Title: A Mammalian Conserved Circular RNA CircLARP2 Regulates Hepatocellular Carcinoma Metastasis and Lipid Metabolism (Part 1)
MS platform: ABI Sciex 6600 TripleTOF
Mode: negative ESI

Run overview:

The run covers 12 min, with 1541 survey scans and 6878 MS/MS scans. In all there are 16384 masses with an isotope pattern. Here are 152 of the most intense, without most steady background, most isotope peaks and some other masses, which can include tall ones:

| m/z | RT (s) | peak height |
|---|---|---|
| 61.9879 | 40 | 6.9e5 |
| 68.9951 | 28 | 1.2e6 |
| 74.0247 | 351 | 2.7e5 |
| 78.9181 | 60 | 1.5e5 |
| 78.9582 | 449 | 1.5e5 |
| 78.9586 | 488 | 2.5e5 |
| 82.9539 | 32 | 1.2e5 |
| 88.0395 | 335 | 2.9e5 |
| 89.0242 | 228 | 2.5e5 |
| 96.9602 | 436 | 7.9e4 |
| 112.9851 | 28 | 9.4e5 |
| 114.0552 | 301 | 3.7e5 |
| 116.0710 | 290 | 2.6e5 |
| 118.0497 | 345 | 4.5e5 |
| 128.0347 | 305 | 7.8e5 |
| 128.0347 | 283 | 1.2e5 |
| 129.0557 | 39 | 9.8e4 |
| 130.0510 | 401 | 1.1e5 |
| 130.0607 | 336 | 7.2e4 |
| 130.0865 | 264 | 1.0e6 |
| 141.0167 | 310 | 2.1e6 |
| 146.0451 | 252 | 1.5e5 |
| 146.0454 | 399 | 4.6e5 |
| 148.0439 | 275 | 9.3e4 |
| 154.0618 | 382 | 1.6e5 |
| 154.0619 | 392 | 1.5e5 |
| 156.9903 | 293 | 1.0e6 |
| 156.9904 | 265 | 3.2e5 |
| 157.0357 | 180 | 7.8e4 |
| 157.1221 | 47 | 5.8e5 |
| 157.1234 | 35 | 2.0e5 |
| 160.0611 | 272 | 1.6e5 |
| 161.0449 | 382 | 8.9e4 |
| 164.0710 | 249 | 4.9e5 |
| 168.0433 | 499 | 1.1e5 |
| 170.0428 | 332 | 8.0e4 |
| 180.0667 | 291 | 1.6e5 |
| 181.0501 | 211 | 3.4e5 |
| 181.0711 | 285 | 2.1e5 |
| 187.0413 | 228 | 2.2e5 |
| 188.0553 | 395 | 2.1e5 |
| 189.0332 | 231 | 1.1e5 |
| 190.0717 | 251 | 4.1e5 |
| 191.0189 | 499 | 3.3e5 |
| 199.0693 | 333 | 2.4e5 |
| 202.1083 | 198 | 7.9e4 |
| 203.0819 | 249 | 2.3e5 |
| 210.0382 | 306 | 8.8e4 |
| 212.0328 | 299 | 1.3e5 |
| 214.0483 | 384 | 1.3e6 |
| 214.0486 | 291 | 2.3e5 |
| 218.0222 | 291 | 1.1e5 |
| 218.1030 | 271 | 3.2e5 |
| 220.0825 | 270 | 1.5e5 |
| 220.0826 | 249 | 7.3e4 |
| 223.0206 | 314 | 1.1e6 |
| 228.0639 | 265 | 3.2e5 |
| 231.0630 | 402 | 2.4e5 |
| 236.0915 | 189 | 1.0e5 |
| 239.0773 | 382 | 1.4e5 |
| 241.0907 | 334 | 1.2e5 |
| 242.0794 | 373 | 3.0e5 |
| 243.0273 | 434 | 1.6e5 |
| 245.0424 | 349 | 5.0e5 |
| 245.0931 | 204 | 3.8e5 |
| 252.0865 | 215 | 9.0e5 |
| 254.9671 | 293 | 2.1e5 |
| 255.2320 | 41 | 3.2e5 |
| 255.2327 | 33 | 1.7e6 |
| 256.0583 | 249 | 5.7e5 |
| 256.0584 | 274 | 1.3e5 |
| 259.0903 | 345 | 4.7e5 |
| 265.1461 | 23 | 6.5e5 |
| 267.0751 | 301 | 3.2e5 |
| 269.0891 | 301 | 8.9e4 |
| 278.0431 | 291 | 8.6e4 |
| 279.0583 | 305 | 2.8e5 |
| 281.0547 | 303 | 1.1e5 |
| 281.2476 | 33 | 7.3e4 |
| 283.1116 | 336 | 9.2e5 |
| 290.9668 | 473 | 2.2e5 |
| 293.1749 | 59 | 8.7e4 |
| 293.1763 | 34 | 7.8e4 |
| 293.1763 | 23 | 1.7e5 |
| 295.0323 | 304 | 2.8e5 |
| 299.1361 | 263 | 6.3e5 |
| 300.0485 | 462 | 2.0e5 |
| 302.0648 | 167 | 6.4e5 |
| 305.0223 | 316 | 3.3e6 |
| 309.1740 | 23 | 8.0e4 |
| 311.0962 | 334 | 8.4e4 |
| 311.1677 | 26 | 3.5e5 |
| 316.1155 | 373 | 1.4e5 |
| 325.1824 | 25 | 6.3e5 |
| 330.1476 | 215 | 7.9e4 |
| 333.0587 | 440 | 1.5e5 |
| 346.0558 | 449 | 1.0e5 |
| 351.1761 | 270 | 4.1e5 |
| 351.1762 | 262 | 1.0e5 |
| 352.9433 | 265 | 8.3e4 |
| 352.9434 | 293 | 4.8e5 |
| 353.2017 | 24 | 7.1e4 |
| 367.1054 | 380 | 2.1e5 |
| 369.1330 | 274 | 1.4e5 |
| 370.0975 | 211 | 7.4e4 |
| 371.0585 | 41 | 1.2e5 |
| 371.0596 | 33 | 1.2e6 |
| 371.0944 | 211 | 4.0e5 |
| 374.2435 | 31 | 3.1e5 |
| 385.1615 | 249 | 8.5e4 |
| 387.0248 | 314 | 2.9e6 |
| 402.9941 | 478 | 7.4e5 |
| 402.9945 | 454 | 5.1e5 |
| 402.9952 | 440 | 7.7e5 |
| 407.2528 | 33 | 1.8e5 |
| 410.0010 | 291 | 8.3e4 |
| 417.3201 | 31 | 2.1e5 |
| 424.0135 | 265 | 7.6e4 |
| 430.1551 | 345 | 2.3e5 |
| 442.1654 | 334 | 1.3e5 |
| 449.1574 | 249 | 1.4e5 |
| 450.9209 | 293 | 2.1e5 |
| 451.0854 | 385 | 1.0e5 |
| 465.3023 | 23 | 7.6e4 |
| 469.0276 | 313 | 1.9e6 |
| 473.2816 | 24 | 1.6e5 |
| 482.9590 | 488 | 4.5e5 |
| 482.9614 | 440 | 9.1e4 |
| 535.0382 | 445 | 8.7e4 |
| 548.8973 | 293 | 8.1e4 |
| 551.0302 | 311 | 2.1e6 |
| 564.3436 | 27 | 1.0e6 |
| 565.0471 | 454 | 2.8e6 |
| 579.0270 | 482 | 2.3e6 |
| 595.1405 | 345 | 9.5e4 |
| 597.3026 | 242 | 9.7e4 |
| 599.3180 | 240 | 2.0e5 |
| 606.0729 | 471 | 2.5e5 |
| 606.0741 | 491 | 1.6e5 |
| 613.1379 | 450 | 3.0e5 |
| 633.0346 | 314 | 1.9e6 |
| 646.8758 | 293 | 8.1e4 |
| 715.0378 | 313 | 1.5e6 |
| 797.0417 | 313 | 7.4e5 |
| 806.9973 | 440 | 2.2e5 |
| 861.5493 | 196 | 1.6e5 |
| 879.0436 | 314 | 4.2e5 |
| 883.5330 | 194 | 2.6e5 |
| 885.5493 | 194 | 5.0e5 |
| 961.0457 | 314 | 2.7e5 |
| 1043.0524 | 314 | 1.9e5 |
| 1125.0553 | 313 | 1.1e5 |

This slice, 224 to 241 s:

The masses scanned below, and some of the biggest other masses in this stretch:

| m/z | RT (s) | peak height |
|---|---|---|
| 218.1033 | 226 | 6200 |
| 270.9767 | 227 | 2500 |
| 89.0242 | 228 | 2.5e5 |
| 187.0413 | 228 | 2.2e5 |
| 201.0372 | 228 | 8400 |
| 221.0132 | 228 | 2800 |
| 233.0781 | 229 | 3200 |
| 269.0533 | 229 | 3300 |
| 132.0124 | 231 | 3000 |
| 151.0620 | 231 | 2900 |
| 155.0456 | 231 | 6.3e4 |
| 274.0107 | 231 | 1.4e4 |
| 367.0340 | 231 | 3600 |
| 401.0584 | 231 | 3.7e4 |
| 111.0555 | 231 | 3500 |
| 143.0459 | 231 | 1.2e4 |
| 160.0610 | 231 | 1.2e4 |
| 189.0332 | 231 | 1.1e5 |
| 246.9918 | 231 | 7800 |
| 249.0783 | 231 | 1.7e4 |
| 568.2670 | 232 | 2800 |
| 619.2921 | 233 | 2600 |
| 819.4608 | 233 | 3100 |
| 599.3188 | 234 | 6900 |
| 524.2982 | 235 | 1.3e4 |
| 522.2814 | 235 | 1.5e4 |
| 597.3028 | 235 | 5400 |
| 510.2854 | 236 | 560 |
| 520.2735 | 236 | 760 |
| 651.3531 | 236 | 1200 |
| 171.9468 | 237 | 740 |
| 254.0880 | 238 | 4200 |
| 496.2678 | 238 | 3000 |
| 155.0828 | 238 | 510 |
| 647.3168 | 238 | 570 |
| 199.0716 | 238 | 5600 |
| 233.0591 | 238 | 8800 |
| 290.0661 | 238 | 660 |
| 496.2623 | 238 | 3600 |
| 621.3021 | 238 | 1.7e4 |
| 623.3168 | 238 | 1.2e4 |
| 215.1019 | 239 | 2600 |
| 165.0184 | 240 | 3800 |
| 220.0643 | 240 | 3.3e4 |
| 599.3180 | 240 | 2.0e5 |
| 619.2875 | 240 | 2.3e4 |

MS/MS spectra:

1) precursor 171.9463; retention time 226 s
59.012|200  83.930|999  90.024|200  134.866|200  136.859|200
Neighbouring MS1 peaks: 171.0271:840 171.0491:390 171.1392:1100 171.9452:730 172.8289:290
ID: Likely inorganic or metal-containing ion. Estimated probability 0.65. The spectrum may be mixed.

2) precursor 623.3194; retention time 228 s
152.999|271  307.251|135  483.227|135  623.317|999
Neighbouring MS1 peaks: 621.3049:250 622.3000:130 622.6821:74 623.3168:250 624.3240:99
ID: Best ion formula, uncertain: C29H52O12P-. This scan alone may not settle the call.

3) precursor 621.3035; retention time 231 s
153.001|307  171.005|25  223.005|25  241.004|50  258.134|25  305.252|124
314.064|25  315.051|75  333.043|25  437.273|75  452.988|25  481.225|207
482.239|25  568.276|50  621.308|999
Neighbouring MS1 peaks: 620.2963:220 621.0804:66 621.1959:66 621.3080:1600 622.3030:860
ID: Composition C27H51NaO12P-; not identified further. Another ion of the same compound would help confirm this.

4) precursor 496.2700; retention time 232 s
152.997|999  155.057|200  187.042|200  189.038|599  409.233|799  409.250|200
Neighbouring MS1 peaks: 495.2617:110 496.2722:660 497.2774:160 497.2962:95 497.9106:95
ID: Tentatively the lipid LPS 16:0 (C22H44NO9P, [M-H]-). Estimated probability 0.69.
Assigned peaks:
- 409.233 C19H38O7P-
- 155.057 C4H11O6-
- 152.997 C3H6O5P-

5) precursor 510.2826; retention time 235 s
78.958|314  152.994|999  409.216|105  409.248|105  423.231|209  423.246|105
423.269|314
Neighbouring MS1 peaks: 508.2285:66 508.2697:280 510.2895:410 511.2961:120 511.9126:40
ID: Composition C23H45NO9P-; not identified further.

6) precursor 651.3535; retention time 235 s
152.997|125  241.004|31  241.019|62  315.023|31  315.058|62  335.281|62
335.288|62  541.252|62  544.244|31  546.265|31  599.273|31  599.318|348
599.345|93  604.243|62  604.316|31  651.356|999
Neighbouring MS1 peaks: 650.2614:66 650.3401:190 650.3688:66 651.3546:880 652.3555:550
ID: Tentatively the lipid LPI 22:2 (C31H57O12P, [M-H]-). Estimated probability 0.68.
Assigned peaks:
- 651.356 C31H56O12P- precursor
- 599.318 C27H52O12P-
- 335.281 C18H39O5-
- 152.997 C3H6O5P-

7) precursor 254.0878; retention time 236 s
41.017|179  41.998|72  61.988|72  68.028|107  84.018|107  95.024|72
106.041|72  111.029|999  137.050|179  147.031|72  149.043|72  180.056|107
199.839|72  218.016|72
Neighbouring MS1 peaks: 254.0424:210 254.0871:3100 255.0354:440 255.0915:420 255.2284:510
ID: Best ion formula, uncertain: C9H12N5O4-. This scan alone may not settle the call. Much of the strong signal is not assigned to this ion.

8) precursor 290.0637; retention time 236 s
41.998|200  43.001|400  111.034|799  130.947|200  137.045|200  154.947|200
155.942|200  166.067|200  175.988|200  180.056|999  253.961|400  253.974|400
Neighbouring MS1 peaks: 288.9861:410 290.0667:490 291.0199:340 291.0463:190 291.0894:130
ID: Best ion formula, uncertain: C9H13ClN5O4-. Another ion of the same compound would help confirm this. Estimated probability 0.63.
Assigned peaks:
- 175.988 C4H3ClN3O3-
- 111.034 C2H8ClN2O-
- 41.998 CNO-

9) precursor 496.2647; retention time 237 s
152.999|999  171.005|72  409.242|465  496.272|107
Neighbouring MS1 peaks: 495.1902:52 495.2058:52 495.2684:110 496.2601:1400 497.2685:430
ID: Probably LPS 16:0, C22H44NO9P, as [M-H]-. Estimated probability 0.86.
Assigned peaks:
- 496.272 C22H43NO9P- precursor
- 171.005 C3H8O6P-

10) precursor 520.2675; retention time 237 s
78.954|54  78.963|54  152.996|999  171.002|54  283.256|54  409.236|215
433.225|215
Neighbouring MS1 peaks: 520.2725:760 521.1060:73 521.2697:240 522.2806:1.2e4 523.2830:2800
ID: Likely formula C24H44NO9P ([M-H]-, ion C24H43NO9P-). Estimated probability 0.93. Likely class: Glycerophospholipids.
Assigned peaks:
- 409.236 C19H38O7P-
- 152.996 C3H6O5P-

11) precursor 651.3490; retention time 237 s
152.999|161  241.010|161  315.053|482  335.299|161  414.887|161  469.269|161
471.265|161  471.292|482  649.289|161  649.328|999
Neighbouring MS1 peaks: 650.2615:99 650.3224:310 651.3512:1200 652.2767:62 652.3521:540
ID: Level 3: LPI 22:2 | C31H57O12P | [M-H]-.
Assigned peaks:
- 471.265 C28H40O4P-
- 315.053 C16H11O7-
- 241.010 C6H10O8P-

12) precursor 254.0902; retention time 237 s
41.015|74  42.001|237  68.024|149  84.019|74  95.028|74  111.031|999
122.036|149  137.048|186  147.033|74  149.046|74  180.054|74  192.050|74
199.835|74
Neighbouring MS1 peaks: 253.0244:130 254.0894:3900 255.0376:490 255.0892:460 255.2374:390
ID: Best ion formula, uncertain: C9H12N5O4-. This scan alone may not settle the call. Estimated probability 0.83.
Assigned peaks:
- 149.046 C6H5N4O-
- 122.036 C5H4N3O-
Candidates for C9H13N5O4 [M-H]-, with the chance of each:
- 7,8-Dihydroneopterin, N=c1nc(O)c2c([nH]1)NCC(C(O)C(O)CO)=N2 (0.14)
- none of these (0.86)

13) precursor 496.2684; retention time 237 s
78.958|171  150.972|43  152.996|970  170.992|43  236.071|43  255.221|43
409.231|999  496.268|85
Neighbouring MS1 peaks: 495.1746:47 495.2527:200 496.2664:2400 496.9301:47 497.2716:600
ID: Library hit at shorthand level: LPS 16:0 | C22H44NO9P | [M-H]-. Branching and the place of the chain on the backbone are not determined. (lysophosphatidylserine).
Assigned peaks:
- 496.268 C22H43NO9P- precursor
- 152.996 C3H6O5P-
- 78.958 O3P-

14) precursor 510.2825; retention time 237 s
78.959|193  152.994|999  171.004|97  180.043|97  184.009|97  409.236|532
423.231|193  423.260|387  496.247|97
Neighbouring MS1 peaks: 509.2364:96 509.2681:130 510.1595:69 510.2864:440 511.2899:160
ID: Composition C23H45NO9P-; not identified further. The spectrum may be mixed.

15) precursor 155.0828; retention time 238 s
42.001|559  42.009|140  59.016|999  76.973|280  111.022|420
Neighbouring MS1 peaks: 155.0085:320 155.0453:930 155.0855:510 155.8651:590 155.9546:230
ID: Composition C7H11N2O2-; not identified further. This scan alone may not settle the call. Much of the strong signal is not assigned to this ion. The spectrum may be mixed.

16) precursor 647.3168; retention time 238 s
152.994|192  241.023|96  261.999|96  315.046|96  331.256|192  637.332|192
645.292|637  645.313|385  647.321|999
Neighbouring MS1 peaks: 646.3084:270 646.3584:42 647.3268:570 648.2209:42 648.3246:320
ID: Best ion formula, uncertain: C31H52O12P-. This scan alone may not settle the call. Much of the strong signal is not assigned to this ion.

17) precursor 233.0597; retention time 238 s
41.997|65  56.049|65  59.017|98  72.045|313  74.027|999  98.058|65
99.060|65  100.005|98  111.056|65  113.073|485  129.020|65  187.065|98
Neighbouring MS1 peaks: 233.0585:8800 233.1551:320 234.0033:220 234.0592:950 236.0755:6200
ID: Likely formula C8H14N2O4S ([M-H]-, ion C8H13N2O4S-). Much of the strong signal is not assigned to this ion.

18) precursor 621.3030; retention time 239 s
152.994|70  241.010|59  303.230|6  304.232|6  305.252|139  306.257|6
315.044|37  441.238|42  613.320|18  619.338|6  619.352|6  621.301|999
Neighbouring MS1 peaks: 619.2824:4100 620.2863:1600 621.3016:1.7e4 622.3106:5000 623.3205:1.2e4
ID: lysophosphatidylinositol; LPI 20:3; C29H51O12P; [M-H]-.
Assigned peaks:
- 621.301 C29H50O12P- precursor
- 441.238 C23H38O6P-
- 303.230 C20H31O2-
- 241.010 C6H10O8P-

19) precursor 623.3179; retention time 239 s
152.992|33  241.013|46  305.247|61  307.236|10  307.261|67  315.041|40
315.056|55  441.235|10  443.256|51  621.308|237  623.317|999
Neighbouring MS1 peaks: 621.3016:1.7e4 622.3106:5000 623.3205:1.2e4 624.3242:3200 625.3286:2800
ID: Best ion formula, uncertain: C29H50O12P-. The selected precursor is its M+2 isotope peak. Estimated probability 0.80.

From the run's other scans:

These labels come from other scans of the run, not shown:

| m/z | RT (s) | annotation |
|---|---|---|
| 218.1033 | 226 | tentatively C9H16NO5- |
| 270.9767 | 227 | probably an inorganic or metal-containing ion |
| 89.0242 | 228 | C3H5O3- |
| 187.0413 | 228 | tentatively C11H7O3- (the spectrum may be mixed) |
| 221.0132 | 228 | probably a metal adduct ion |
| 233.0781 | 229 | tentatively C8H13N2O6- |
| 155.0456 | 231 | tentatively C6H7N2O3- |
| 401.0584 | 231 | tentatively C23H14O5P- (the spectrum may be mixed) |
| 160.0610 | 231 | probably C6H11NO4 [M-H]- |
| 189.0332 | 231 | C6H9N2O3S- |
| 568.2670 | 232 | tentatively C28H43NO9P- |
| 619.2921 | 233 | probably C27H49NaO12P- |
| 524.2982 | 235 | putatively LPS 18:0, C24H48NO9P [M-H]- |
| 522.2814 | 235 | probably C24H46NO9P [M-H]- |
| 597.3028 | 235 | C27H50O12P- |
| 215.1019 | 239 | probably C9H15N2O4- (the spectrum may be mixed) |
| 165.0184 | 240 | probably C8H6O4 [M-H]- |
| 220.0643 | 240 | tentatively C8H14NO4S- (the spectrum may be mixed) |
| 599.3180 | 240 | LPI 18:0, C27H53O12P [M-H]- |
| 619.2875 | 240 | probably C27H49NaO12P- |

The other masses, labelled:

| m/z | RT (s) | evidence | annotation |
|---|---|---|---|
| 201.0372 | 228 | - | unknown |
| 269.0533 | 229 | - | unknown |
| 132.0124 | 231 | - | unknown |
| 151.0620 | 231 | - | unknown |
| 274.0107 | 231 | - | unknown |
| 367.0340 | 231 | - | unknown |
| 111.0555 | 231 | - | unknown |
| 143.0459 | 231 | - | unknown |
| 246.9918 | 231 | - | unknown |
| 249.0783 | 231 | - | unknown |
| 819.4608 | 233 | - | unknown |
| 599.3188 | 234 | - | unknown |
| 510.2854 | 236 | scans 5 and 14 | probably C23H45NO9P- |
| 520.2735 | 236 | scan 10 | probably C24H44NO9P [M-H]- |
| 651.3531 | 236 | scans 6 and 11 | LPI 22:2, C31H57O12P [M-H]- |
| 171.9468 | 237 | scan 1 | probably an inorganic or metal-containing ion |
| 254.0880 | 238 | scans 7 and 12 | tentatively C9H12N5O4- (the spectrum may be mixed) |
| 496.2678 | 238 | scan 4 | tentatively LPS 16:0, C22H44NO9P [M-H]- |
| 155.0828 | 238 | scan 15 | probably C7H11N2O2- (the spectrum may be mixed) |
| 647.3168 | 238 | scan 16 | tentatively C31H52O12P- (the spectrum may be mixed) |
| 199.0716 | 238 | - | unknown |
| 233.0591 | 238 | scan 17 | probably C8H14N2O4S [M-H]- (the spectrum may be mixed) |
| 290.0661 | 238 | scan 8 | tentatively C9H13ClN5O4- |
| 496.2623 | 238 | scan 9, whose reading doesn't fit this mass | unknown |
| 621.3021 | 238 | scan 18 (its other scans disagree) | LPI 20:3, C29H51O12P [M-H]- |
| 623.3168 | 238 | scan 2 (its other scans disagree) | tentatively C29H52O12P- |